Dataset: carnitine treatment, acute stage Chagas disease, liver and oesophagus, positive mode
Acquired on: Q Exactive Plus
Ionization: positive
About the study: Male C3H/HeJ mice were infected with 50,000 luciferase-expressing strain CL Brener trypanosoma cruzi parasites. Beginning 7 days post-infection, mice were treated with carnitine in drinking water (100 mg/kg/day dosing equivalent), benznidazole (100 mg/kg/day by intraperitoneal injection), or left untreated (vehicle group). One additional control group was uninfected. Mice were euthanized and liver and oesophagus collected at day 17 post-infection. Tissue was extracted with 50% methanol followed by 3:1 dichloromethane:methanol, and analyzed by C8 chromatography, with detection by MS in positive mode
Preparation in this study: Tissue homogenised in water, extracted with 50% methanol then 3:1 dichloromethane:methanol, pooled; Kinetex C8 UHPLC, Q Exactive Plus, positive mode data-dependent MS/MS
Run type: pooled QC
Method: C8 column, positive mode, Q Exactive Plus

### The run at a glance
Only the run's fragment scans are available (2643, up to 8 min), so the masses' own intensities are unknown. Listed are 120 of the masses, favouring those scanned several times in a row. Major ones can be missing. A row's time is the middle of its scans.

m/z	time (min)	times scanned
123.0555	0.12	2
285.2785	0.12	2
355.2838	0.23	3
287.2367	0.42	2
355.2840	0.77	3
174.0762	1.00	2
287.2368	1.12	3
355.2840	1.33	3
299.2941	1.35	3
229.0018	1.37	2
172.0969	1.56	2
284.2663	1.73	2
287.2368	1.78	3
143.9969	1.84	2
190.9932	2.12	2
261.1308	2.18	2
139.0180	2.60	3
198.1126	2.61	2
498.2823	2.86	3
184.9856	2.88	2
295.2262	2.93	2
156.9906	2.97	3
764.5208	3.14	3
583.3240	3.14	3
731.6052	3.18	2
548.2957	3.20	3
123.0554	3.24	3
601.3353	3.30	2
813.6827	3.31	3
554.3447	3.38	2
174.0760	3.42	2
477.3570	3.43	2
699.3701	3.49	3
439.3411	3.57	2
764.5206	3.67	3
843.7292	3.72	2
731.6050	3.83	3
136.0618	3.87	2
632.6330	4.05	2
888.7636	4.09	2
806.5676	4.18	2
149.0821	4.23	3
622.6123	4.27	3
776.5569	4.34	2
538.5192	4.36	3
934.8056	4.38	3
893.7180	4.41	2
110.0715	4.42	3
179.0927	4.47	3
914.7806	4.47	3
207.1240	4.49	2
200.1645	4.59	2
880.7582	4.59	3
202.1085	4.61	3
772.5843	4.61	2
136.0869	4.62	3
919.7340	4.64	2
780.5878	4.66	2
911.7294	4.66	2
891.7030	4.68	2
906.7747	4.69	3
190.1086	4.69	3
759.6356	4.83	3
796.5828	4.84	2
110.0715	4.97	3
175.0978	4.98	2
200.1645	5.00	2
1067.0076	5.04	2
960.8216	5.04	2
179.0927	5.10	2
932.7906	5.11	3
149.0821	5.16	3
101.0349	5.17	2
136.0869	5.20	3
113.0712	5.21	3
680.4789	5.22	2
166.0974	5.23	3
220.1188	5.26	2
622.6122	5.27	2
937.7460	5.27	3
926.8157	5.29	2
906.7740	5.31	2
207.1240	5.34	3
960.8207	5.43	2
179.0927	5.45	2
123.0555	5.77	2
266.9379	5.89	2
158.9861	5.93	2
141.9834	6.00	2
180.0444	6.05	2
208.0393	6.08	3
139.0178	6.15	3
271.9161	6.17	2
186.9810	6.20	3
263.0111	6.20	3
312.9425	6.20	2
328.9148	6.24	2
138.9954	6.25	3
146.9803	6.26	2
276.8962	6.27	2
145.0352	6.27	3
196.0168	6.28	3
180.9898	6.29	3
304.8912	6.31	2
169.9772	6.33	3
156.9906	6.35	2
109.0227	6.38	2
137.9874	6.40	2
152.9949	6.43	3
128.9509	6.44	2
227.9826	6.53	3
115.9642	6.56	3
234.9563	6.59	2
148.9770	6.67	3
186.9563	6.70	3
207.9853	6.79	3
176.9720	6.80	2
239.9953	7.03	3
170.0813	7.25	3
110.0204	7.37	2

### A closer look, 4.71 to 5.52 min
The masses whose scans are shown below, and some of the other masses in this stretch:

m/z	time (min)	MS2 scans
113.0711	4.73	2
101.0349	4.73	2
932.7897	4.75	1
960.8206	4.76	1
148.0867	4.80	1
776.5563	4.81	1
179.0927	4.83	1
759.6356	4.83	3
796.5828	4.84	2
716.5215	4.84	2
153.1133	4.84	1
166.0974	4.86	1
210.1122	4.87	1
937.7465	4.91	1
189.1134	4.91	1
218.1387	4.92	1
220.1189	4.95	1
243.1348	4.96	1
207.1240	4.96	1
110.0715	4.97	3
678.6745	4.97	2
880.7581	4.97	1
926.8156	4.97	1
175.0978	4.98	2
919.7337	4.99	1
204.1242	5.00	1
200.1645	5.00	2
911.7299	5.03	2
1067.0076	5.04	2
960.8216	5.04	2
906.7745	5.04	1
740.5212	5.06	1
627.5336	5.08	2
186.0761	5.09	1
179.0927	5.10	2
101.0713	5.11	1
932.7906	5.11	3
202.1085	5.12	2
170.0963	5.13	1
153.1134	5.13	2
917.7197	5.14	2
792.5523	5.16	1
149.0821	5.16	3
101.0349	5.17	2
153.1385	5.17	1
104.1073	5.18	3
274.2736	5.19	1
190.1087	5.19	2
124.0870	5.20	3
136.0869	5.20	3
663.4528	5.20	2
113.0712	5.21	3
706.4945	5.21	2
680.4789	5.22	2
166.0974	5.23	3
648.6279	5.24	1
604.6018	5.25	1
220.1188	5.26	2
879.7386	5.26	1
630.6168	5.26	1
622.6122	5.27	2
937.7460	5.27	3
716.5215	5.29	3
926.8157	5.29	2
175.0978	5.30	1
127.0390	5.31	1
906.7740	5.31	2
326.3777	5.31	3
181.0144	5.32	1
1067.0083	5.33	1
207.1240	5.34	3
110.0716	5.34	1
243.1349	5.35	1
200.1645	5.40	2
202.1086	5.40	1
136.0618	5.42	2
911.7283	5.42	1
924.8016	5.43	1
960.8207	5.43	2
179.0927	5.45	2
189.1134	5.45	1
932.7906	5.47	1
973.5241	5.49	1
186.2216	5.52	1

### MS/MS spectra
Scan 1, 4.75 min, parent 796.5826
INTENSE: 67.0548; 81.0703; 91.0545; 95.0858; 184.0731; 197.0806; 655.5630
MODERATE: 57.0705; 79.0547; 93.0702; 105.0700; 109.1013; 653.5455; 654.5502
Level 4: C45H83NO8P+.
Peak formulas, by exact mass:
  m/z 57.0705 C4H9+
  m/z 67.0548 C5H7+
  m/z 79.0547 C6H7+
  m/z 81.0703 C6H9+
  m/z 91.0545 C7H7+
  m/z 93.0702 C7H9+
  m/z 95.0858 C7H11+
  m/z 105.0700 C8H9+
  m/z 109.1013 C8H13+
  m/z 184.0731 C5H15NO4P+
  m/z 197.0806 C10H13O4+

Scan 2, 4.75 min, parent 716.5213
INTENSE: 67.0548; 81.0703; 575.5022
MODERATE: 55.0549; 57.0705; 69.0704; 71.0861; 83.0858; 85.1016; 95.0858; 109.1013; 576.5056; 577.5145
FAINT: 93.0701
Ion formula C39H75NO8P+; adduct and structure open. Class: Glycerophospholipids.
Peak formulas, by exact mass:
  m/z 55.0549 C4H7+
  m/z 57.0705 C4H9+
  m/z 67.0548 C5H7+
  m/z 69.0704 C5H9+
  m/z 71.0861 C5H11+
  m/z 81.0703 C6H9+
  m/z 83.0858 C6H11+
  m/z 85.1016 C6H13+
  m/z 93.0701 C7H9+
  m/z 95.0858 C7H11+
  m/z 109.1013 C8H13+

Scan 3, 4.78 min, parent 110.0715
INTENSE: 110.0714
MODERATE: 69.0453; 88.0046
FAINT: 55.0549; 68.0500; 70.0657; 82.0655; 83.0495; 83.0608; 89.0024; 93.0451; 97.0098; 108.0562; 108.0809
Ion formula C5H8N3+; adduct and structure open.
Peak formulas, by exact mass:
  m/z 55.0549 C4H7+ (loss of CHN3)
  m/z 68.0500 C4H6N+ (loss of CH2N2)
  m/z 69.0453 C3H5N2+ (loss of C2H3N)
  m/z 70.0657 C4H8N+ (loss of CN2)
  m/z 83.0608 C4H7N2+ (loss of HCN)
  m/z 93.0451 C5H5N2+ (loss of NH3)
  m/z 110.0714 precursor

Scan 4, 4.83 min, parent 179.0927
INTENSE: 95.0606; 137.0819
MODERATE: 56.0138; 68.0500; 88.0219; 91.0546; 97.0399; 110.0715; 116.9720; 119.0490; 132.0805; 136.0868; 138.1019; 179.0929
Ion formula C8H11N4O+; adduct and structure open.
Peak formulas, by exact mass:
  m/z 56.0138 C2H2NO+
  m/z 68.0500 C4H6N+
  m/z 95.0606 C5H7N2+ (loss of C3H4N2O)
  m/z 97.0399 C4H5N2O+ (loss of C4H6N2)
  m/z 110.0715 C5H8N3+ (loss of C3H3NO)
  m/z 136.0868 C7H10N3+ (loss of HNCO)
  m/z 137.0819 C6H9N4+ (loss of C2H2O)
  m/z 179.0929 precursor

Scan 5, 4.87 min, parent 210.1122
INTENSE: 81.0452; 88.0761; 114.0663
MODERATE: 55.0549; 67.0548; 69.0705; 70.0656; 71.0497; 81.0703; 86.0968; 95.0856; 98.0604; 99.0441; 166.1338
Tentative composition C11H16NO3+.
Peak formulas, by exact mass:
  m/z 55.0549 C4H7+
  m/z 67.0548 C5H7+
  m/z 69.0705 C5H9+
  m/z 71.0497 C4H7O+
  m/z 81.0703 C6H9+
  m/z 95.0856 C7H11+
  m/z 99.0441 C5H7O2+

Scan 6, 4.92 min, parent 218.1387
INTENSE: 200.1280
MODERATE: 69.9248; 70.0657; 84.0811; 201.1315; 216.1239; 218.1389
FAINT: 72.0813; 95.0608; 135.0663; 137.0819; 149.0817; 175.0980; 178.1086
Ion formula C10H20NO4+; adduct and structure open.
Peak formulas, by exact mass:
  m/z 70.0657 C4H8N+
  m/z 72.0813 C4H10N+
  m/z 84.0811 C5H10N+
  m/z 135.0663 C5H11O4+ (loss of C5H9N)
  m/z 137.0819 C5H13O4+ (loss of C5H7N)
  m/z 149.0817 C6H13O4+ (loss of C4H7N)
  m/z 178.1086 C7H16NO4+ (loss of C3H4)
  m/z 200.1280 C10H18NO3+ (loss of H2O)
  m/z 218.1389 precursor

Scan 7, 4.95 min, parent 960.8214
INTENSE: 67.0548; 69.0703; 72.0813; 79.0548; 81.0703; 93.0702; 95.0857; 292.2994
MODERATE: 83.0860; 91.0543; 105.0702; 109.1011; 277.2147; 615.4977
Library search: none. Formula: undetermined. By mass alone: 109.1011 C8H13+, 105.0702 C8H9+, 95.0857 C7H11+, 93.0702 C7H9+, 91.0543 C7H7+, 83.0860 C6H11+, 81.0703 C6H9+, 79.0548 C6H7+, 72.0813 C4H10N+, 69.0703 C5H9+, 67.0548 C5H7+.

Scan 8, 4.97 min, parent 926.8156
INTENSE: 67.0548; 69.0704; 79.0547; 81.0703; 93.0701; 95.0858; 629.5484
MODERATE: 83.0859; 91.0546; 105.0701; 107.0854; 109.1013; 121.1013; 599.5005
Tentative composition C59H108NO6+.
Peak formulas, by exact mass:
  m/z 67.0548 C5H7+
  m/z 69.0704 C5H9+
  m/z 79.0547 C6H7+
  m/z 81.0703 C6H9+
  m/z 83.0859 C6H11+
  m/z 91.0546 C7H7+
  m/z 93.0701 C7H9+
  m/z 95.0858 C7H11+
  m/z 105.0701 C8H9+
  m/z 107.0854 C8H11+
  m/z 109.1013 C8H13+
  m/z 121.1013 C9H13+

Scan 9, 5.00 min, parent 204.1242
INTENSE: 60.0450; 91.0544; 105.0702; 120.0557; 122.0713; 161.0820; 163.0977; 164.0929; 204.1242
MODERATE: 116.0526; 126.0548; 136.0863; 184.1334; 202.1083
Tentative composition C10H14N5+. This scan alone may not settle the call.
Peak formulas, by exact mass:
  m/z 91.0544 C7H7+
  m/z 120.0557 C6H6N3+ (loss of C4H8N2)
  m/z 122.0713 C6H8N3+ (loss of C4H6N2)
  m/z 136.0863 C7H10N3+ (loss of C3H4N2)
  m/z 161.0820 C8H9N4+ (loss of C2H5N)
  m/z 163.0977 C8H11N4+ (loss of C2H3N)
  m/z 164.0929 C7H10N5+ (loss of C3H4)
  m/z 204.1242 precursor

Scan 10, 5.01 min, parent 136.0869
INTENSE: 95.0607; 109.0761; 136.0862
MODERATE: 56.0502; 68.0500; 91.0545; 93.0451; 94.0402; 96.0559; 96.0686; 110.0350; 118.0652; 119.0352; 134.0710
Ion formula C7H10N3+; adduct and structure open.
Peak formulas, by exact mass:
  m/z 56.0502 C3H6N+ (loss of C4H4N2)
  m/z 68.0500 C4H6N+ (loss of C3H4N2)
  m/z 93.0451 C5H5N2+ (loss of C2H5N)
  m/z 94.0402 C4H4N3+ (loss of C3H6)
  m/z 95.0607 C5H7N2+ (loss of C2H3N)
  m/z 96.0559 C4H6N3+ (loss of C3H4)
  m/z 109.0761 C6H9N2+ (loss of HCN)
  m/z 136.0862 precursor

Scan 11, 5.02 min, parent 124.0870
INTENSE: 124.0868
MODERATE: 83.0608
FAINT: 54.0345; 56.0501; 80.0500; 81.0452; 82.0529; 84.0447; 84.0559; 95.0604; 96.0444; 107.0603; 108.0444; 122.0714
Ion formula C6H10N3+; adduct and structure open. Class: Diazines.
Peak formulas, by exact mass:
  m/z 54.0345 C3H4N+ (loss of C3H6N2)
  m/z 56.0501 C3H6N+ (loss of C3H4N2)
  m/z 80.0500 C5H6N+ (loss of CH4N2)
  m/z 81.0452 C4H5N2+ (loss of C2H5N)
  m/z 83.0608 C4H7N2+ (loss of C2H3N)
  m/z 95.0604 C5H7N2+ (loss of CH3N)
  m/z 107.0603 C6H7N2+ (loss of NH3)
  m/z 124.0868 precursor

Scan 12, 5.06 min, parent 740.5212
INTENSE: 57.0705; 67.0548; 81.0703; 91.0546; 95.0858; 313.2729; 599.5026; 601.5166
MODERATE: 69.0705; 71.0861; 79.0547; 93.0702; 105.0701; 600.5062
Ion formula C41H75NO8P+; adduct and structure open. Class: Glycerophospholipids.
Peak formulas, by exact mass:
  m/z 57.0705 C4H9+
  m/z 67.0548 C5H7+
  m/z 69.0705 C5H9+
  m/z 71.0861 C5H11+
  m/z 79.0547 C6H7+
  m/z 81.0703 C6H9+
  m/z 91.0546 C7H7+
  m/z 93.0702 C7H9+
  m/z 95.0858 C7H11+
  m/z 105.0701 C8H9+
  m/z 599.5026 C39H67O4+

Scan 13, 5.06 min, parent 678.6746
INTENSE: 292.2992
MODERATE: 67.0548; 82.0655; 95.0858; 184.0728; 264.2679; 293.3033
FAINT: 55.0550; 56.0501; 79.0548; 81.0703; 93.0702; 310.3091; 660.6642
[M+H]+ of Cer 44:1;O2, C44H87NO3 (rule-based lipid annotation).
Peak formulas, by exact mass:
  m/z 55.0550 C4H7+
  m/z 56.0501 C3H6N+
  m/z 67.0548 C5H7+
  m/z 79.0548 C6H7+
  m/z 81.0703 C6H9+
  m/z 82.0655 C5H8N+
  m/z 93.0702 C7H9+
  m/z 95.0858 C7H11+
  m/z 660.6642 C44H86NO2+ (loss of H2O)

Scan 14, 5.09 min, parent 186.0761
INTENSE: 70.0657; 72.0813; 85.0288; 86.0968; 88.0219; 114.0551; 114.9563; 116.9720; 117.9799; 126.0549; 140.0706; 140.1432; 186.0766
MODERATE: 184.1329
Ion formula C8H12NO4+; adduct and structure open. This scan alone may not settle the call.

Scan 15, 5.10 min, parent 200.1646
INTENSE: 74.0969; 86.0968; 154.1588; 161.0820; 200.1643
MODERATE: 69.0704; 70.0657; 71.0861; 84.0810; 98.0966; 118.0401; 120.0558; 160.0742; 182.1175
C11H22NO2+; most likely C11H21NO2 as [M+H]+. No structure assigned.
Peak formulas, by exact mass:
  m/z 69.0704 C5H9+
  m/z 70.0657 C4H8N+
  m/z 71.0861 C5H11+
  m/z 74.0969 C4H12N+
  m/z 84.0810 C5H10N+
  m/z 86.0968 C5H12N+
  m/z 98.0966 C6H12N+
  m/z 154.1588 C10H20N+ (loss of CH2O2)
  m/z 200.1643 precursor

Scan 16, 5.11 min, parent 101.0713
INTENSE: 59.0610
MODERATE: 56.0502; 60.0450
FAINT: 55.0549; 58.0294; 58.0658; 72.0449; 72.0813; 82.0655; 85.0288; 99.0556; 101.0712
C4H9N2O+; most likely C4H8N2O as [M+H]+. No structure assigned.
Peak formulas, by exact mass:
  m/z 56.0502 C3H6N+ (loss of CH3NO)
  m/z 58.0294 C2H4NO+ (loss of C2H5N)
  m/z 58.0658 C3H8N+ (loss of HNCO)
  m/z 59.0610 C2H7N2+ (loss of C2H2O)
  m/z 60.0450 C2H6NO+ (loss of C2H3N)
  m/z 101.0712 precursor

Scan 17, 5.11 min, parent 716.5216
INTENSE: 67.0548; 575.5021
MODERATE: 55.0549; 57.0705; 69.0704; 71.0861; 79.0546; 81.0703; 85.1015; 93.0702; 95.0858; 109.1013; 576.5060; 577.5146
Ion formula C39H75NO8P+; adduct and structure open. Class: Glycerophospholipids.
Peak formulas, by exact mass:
  m/z 55.0549 C4H7+
  m/z 57.0705 C4H9+
  m/z 67.0548 C5H7+
  m/z 69.0704 C5H9+
  m/z 71.0861 C5H11+
  m/z 79.0546 C6H7+
  m/z 81.0703 C6H9+
  m/z 85.1015 C6H13+
  m/z 93.0702 C7H9+
  m/z 95.0858 C7H11+
  m/z 109.1013 C8H13+

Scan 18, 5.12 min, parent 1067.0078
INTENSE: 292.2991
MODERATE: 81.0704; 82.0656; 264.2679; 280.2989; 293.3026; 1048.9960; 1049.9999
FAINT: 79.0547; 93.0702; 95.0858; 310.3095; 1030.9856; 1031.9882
Ion formula C70H132NO5+; adduct and structure open.

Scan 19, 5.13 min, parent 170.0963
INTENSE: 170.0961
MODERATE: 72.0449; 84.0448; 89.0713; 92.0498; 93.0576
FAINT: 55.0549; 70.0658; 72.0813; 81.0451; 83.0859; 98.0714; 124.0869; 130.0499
Ion formula C12H12N+; adduct and structure open.

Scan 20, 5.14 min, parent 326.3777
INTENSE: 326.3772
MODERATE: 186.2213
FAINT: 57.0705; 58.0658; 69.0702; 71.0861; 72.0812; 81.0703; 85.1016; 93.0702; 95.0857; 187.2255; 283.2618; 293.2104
Likely Didecyl-dimethylammonium, CCCCCCCCCC[N+](C)(C)CCCCCCCCCC or a close isomer (C22H48N, [M]+). Class: Organonitrogen compounds. This scan alone may not settle the call.
Peak formulas, by exact mass:
  m/z 57.0705 C4H9+
  m/z 58.0658 C3H8N+
  m/z 69.0702 C5H9+
  m/z 71.0861 C5H11+
  m/z 72.0812 C4H10N+
  m/z 85.1016 C6H13+
  m/z 186.2213 C12H28N+
  m/z 326.3772 precursor

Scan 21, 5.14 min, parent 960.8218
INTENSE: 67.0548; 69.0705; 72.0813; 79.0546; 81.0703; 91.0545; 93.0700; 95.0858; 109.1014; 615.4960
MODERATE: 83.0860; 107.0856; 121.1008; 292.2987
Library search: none. Formula: undetermined. By mass alone: 109.1014 C8H13+, 107.0856 C8H11+, 95.0858 C7H11+, 93.0700 C7H9+, 91.0545 C7H7+, 83.0860 C6H11+, 81.0703 C6H9+, 79.0546 C6H7+, 72.0813 C4H10N+, 69.0705 C5H9+, 67.0548 C5H7+.

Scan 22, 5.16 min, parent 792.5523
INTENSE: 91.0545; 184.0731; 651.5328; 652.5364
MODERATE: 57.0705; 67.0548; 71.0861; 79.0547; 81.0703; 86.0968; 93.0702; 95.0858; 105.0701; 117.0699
Ion formula C45H79NO8P+; adduct and structure open. Class: Glycerophospholipids.
Peak formulas, by exact mass:
  m/z 57.0705 C4H9+
  m/z 67.0548 C5H7+
  m/z 71.0861 C5H11+
  m/z 79.0547 C6H7+
  m/z 81.0703 C6H9+
  m/z 86.0968 C5H12N+
  m/z 91.0545 C7H7+
  m/z 93.0702 C7H9+
  m/z 95.0858 C7H11+
  m/z 105.0701 C8H9+
  m/z 117.0699 C9H9+
  m/z 184.0731 C5H15NO4P+

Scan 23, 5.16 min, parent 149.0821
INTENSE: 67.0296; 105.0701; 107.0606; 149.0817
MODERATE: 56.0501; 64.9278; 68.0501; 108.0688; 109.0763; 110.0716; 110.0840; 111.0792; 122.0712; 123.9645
C7H9N4+; most likely C7H8N4 as [M+H]+. No structure assigned.
Peak formulas, by exact mass:
  m/z 56.0501 C3H6N+ (loss of C4H3N3)
  m/z 67.0296 C3H3N2+ (loss of C4H6N2)
  m/z 68.0501 C4H6N+ (loss of C3H3N3)
  m/z 107.0606 C6H7N2+ (loss of CH2N2)
  m/z 108.0688 C6H8N2+•
  m/z 109.0763 C6H9N2+ (loss of CN2)
  m/z 110.0716 C5H8N3+ (loss of C2HN)
  m/z 122.0712 C6H8N3+ (loss of HCN)
  m/z 149.0817 precursor
Structure candidates for C7H8N4 [M+H]+, most likely first:
  (4,6-Dimethylpyrimidin-2-yl)cyanamide, Cc1cc(C)nc(NC#N)n1 0.06
  5,7-dimethyl-[1,2,4]triazolo[1,5-a]pyrimidine, Cc1cc(C)n2ncnc2n1 0.05
  (2,6-dimethylpyrimidin-4-yl)cyanamide, Cc1cc(NC#N)nc(C)n1 0.04
  not listed 0.85

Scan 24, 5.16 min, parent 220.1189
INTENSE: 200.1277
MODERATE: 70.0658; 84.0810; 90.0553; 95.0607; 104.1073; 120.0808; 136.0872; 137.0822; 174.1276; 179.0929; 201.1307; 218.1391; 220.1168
Ion formula C10H14N5O+; adduct and structure open. Another ion of the same compound would help confirm this.
Peak formulas, by exact mass:
  m/z 70.0658 C4H8N+
  m/z 84.0810 C5H10N+
  m/z 95.0607 C5H7N2+
  m/z 120.0808 C8H10N+
  m/z 136.0872 C7H10N3+ (loss of C3H4N2O)
  m/z 137.0822 C6H9N4+ (loss of C4H5NO)
  m/z 179.0929 C8H11N4O+ (loss of C2H3N)

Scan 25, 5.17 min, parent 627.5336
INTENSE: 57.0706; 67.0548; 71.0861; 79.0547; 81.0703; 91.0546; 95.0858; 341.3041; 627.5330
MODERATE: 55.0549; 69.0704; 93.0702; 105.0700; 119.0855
Tentative composition C41H71O4+.
Peak formulas, by exact mass:
  m/z 55.0549 C4H7+
  m/z 57.0706 C4H9+
  m/z 67.0548 C5H7+
  m/z 69.0704 C5H9+
  m/z 71.0861 C5H11+
  m/z 79.0547 C6H7+
  m/z 81.0703 C6H9+
  m/z 91.0546 C7H7+
  m/z 93.0702 C7H9+
  m/z 95.0858 C7H11+
  m/z 105.0700 C8H9+
  m/z 119.0855 C9H11+
  m/z 627.5330 precursor

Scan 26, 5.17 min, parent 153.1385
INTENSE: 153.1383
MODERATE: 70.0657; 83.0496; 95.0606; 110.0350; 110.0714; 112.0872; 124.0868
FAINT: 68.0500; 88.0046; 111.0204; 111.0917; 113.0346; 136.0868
Ion formula C9H17N2+; adduct and structure open. This scan alone may not settle the call.

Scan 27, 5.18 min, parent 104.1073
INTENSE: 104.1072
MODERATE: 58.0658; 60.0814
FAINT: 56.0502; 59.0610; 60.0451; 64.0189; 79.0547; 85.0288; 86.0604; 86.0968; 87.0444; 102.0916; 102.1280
Tentative composition C5H14NO+.
Peak formulas, by exact mass:
  m/z 56.0502 C3H6N+
  m/z 58.0658 C3H8N+ (loss of C2H6O)
  m/z 60.0451 C2H6NO+ (loss of C3H8)
  m/z 60.0814 C3H10N+ (loss of C2H4O)
  m/z 86.0968 C5H12N+ (loss of H2O)
  m/z 104.1072 precursor

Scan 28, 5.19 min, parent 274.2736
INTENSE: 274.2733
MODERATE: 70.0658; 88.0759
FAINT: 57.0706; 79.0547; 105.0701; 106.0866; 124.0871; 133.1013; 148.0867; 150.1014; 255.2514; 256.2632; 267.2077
C16H36NO2+; most likely C16H35NO2 as [M+H]+. No structure assigned.
Peak formulas, by exact mass:
  m/z 57.0706 C4H9+
  m/z 70.0658 C4H8N+
  m/z 79.0547 C6H7+
  m/z 88.0759 C4H10NO+
  m/z 106.0866 C4H12NO2+
  m/z 256.2632 C16H34NO+ (loss of H2O)
  m/z 274.2733 precursor
Structure candidates, most likely first:
  Lauryldiethanolamine, CCCCCCCCCCCCN(CCO)CCO as [M+H]+ 0.39
  Palmitic acid, CCCCCCCCCCCCCCCC(=O)O as [M+NH4]+ 0.32
  not listed 0.29

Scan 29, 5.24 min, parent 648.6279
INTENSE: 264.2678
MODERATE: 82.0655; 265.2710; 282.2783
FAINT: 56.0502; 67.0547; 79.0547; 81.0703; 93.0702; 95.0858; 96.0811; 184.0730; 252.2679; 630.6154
The fragments point to ceramide: Cer 18:1;O2/24:1, C42H81NO3, [M+H]+. Double-bond positions are not determined.
Peak formulas, by exact mass:
  m/z 67.0547 C5H7+
  m/z 79.0547 C6H7+
  m/z 81.0703 C6H9+
  m/z 82.0655 C5H8N+
  m/z 93.0702 C7H9+
  m/z 95.0858 C7H11+
  m/z 96.0811 C6H10N+

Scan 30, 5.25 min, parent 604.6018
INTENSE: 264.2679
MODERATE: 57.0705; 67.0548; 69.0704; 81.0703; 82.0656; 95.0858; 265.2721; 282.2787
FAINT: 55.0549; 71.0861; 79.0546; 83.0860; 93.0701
ceramide; Cer 18:1;O2/22:0; C40H79NO3; [M+H-H2O]+.
Peak formulas, by exact mass:
  m/z 55.0549 C4H7+
  m/z 57.0705 C4H9+
  m/z 67.0548 C5H7+
  m/z 69.0704 C5H9+
  m/z 71.0861 C5H11+
  m/z 79.0546 C6H7+
  m/z 81.0703 C6H9+
  m/z 82.0656 C5H8N+
  m/z 83.0860 C6H11+
  m/z 93.0701 C7H9+
  m/z 95.0858 C7H11+

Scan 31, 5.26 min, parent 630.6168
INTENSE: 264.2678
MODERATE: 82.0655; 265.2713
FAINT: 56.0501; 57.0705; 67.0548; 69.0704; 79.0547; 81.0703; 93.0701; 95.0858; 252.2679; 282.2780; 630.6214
Elutes with scan 29, and together they fit one molecule, C42H81NO3, as [M+H]+ there and [M+H-H2O]+ here. Level 3: Cer 18:1;O2/24:1 | C42H81NO3 | [M+H-H2O]+.
Peak formulas, by exact mass:
  m/z 56.0501 C3H6N+
  m/z 57.0705 C4H9+
  m/z 67.0548 C5H7+
  m/z 69.0704 C5H9+
  m/z 79.0547 C6H7+
  m/z 81.0703 C6H9+
  m/z 82.0655 C5H8N+
  m/z 93.0701 C7H9+
  m/z 95.0858 C7H11+
  m/z 630.6214 precursor

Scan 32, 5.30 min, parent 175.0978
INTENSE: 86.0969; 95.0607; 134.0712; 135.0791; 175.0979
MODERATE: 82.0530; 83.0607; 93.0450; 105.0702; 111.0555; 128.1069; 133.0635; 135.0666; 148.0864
Ion formula C9H11N4+; adduct and structure open.
Peak formulas, by exact mass:
  m/z 83.0607 C4H7N2+ (loss of C5H4N2)
  m/z 93.0450 C5H5N2+ (loss of C4H6N2)
  m/z 95.0607 C5H7N2+ (loss of C4H4N2)
  m/z 133.0635 C7H7N3+•
  m/z 134.0712 C7H8N3+ (loss of C2H3N)
  m/z 135.0666 C6H7N4+ (loss of C3H4)
  m/z 135.0791 C7H9N3+•
  m/z 148.0864 C8H10N3+ (loss of HCN)
  m/z 175.0979 precursor

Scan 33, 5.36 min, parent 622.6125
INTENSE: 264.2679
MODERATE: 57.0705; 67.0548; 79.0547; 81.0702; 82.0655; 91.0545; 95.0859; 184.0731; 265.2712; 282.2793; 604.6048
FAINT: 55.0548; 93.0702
Comes out with scan 30, and the two masses fit one molecule, C40H79NO3, as [M+H-H2O]+ there and [M+H]+ here. Lipid: Cer 18:1;O2/22:0 (C40H79NO3, [M+H]+).
Peak formulas, by exact mass:
  m/z 55.0548 C4H7+
  m/z 57.0705 C4H9+
  m/z 67.0548 C5H7+
  m/z 79.0547 C6H7+
  m/z 81.0702 C6H9+
  m/z 82.0655 C5H8N+
  m/z 91.0545 C7H7+
  m/z 93.0702 C7H9+
  m/z 95.0859 C7H11+
  m/z 282.2793 C18H36NO+
  m/z 604.6048 C40H78NO2+ (loss of H2O)

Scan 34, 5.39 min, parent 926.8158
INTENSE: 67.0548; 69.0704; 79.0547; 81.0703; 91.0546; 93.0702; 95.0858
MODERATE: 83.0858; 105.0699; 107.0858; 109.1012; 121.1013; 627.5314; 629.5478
Level 3: TG 56:5 | C59H104O6 | [M+NH4]+.
Peak formulas, by exact mass:
  m/z 67.0548 C5H7+
  m/z 69.0704 C5H9+
  m/z 79.0547 C6H7+
  m/z 81.0703 C6H9+
  m/z 83.0858 C6H11+
  m/z 91.0546 C7H7+
  m/z 93.0702 C7H9+
  m/z 95.0858 C7H11+
  m/z 105.0699 C8H9+
  m/z 107.0858 C8H11+
  m/z 109.1012 C8H13+
  m/z 121.1013 C9H13+

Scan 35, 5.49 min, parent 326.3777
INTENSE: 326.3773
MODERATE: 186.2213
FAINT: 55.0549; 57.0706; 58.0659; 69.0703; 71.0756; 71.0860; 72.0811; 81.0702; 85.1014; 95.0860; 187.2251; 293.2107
Didecyl-dimethylammonium, CCCCCCCCCC[N+](C)(C)CCCCCCCCCC or a close isomer (C22H48N, [M]+). Class: Organonitrogen compounds.
Peak formulas, by exact mass:
  m/z 55.0549 C4H7+
  m/z 57.0706 C4H9+
  m/z 58.0659 C3H8N+
  m/z 69.0703 C5H9+
  m/z 71.0860 C5H11+
  m/z 72.0811 C4H10N+
  m/z 85.1014 C6H13+
  m/z 186.2213 C12H28N+
  m/z 326.3773 precursor

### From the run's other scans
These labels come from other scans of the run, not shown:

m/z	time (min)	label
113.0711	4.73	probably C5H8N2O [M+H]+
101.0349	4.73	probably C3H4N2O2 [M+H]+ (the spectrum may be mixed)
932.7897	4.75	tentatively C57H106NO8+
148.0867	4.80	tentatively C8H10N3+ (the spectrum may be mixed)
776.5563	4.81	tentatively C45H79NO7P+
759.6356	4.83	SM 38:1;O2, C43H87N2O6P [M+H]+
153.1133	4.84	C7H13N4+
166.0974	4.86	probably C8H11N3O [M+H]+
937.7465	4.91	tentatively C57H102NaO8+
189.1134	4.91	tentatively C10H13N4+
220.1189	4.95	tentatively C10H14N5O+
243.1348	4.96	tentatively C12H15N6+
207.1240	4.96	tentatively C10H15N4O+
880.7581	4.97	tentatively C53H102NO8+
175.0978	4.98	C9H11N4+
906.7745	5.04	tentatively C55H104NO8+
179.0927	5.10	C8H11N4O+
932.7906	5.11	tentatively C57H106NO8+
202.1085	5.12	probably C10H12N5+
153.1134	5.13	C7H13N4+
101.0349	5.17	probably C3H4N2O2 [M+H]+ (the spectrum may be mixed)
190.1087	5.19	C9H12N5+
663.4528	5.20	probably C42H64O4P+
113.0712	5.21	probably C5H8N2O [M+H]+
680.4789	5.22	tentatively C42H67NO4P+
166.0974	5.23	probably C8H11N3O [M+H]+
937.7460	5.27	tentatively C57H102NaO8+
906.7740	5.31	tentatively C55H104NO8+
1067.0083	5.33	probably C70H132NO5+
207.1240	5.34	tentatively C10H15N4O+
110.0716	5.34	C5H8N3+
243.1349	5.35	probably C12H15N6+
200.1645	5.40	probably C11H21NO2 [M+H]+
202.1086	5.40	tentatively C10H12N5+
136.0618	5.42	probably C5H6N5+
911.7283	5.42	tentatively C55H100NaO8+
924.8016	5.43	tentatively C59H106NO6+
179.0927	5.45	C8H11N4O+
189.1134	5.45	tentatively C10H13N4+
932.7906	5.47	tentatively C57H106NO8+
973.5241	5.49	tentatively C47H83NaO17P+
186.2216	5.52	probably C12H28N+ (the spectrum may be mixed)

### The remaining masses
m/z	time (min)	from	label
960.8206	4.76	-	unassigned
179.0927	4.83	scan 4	C8H11N4O+
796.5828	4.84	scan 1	C45H83NO8P+
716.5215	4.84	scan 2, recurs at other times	C39H75NO8P+ (perhaps background, or a peak's tail)
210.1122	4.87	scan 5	tentatively C11H16NO3+
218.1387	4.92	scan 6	C10H20NO4+
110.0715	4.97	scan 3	C5H8N3+
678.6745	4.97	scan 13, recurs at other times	Cer 44:1;O2, C44H87NO3 [M+H]+ (perhaps background, or a peak's tail)
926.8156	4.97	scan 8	tentatively C59H108NO6+
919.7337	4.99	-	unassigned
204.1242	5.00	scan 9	tentatively C10H14N5+
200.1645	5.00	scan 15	probably C11H21NO2 [M+H]+
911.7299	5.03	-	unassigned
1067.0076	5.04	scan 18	probably C70H132NO5+
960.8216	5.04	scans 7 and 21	unassigned
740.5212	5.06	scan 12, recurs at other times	C41H75NO8P+ (perhaps background, or a peak's tail)
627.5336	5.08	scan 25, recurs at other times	tentatively C41H71O4+ (perhaps background, or a peak's tail)
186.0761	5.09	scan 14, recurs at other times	probably C8H12NO4+ (perhaps background, or a peak's tail)
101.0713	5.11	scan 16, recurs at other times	probably C4H8N2O [M+H]+ (perhaps background, or a peak's tail)
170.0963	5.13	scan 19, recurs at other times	probably C12H12N+ (perhaps background, or a peak's tail)
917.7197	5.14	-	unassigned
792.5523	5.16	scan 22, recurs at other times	C45H79NO8P+ (perhaps background, or a peak's tail)
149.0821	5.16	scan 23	probably C7H8N4 [M+H]+
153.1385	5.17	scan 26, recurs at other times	probably C9H17N2+ (perhaps background, or a peak's tail)
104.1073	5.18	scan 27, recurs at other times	tentatively C5H14NO+ (perhaps background, or a peak's tail)
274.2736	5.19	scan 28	probably C16H35NO2 [M+H]+
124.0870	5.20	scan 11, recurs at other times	C6H10N3+ (perhaps background, or a peak's tail)
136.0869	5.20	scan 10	C7H10N3+
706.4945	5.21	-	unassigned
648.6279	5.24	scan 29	Cer 18:1;O2/24:1, C42H81NO3 [M+H]+
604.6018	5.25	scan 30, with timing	probably [M+H-H2O]+ of the molecule that gives 622.6122 (Cer 18:1;O2/22:0)
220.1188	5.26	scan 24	probably C10H14N5O+
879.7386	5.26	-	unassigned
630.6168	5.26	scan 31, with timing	probably [M+H-H2O]+ of the molecule that gives 648.6279 (Cer 18:1;O2/24:1)
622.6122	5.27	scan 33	Cer 18:1;O2/22:0, C40H79NO3 [M+H]+
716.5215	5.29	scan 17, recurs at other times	C39H75NO8P+ (perhaps background, or a peak's tail)
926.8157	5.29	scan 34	TG 56:5, C59H104O6 [M+NH4]+
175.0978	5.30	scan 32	C9H11N4+
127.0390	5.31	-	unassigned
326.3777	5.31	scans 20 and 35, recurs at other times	likely Didecyl-dimethylammonium or an isomer, C22H48N [M]+, usually a lab contaminant (perhaps background, or a peak's tail)
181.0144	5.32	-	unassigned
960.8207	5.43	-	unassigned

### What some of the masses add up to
- At 5.24 min, 2 masses probably come from one molecule, Cer 18:1;O2/24:1 (C42H81NO3): 648.6279 [M+H]+ and 630.6168 [M+H-H2O]+.
- At 5.27 min, 2 masses probably come from one molecule, Cer 18:1;O2/22:0 (C40H79NO3): 622.6122 [M+H]+ and 604.6018 [M+H-H2O]+.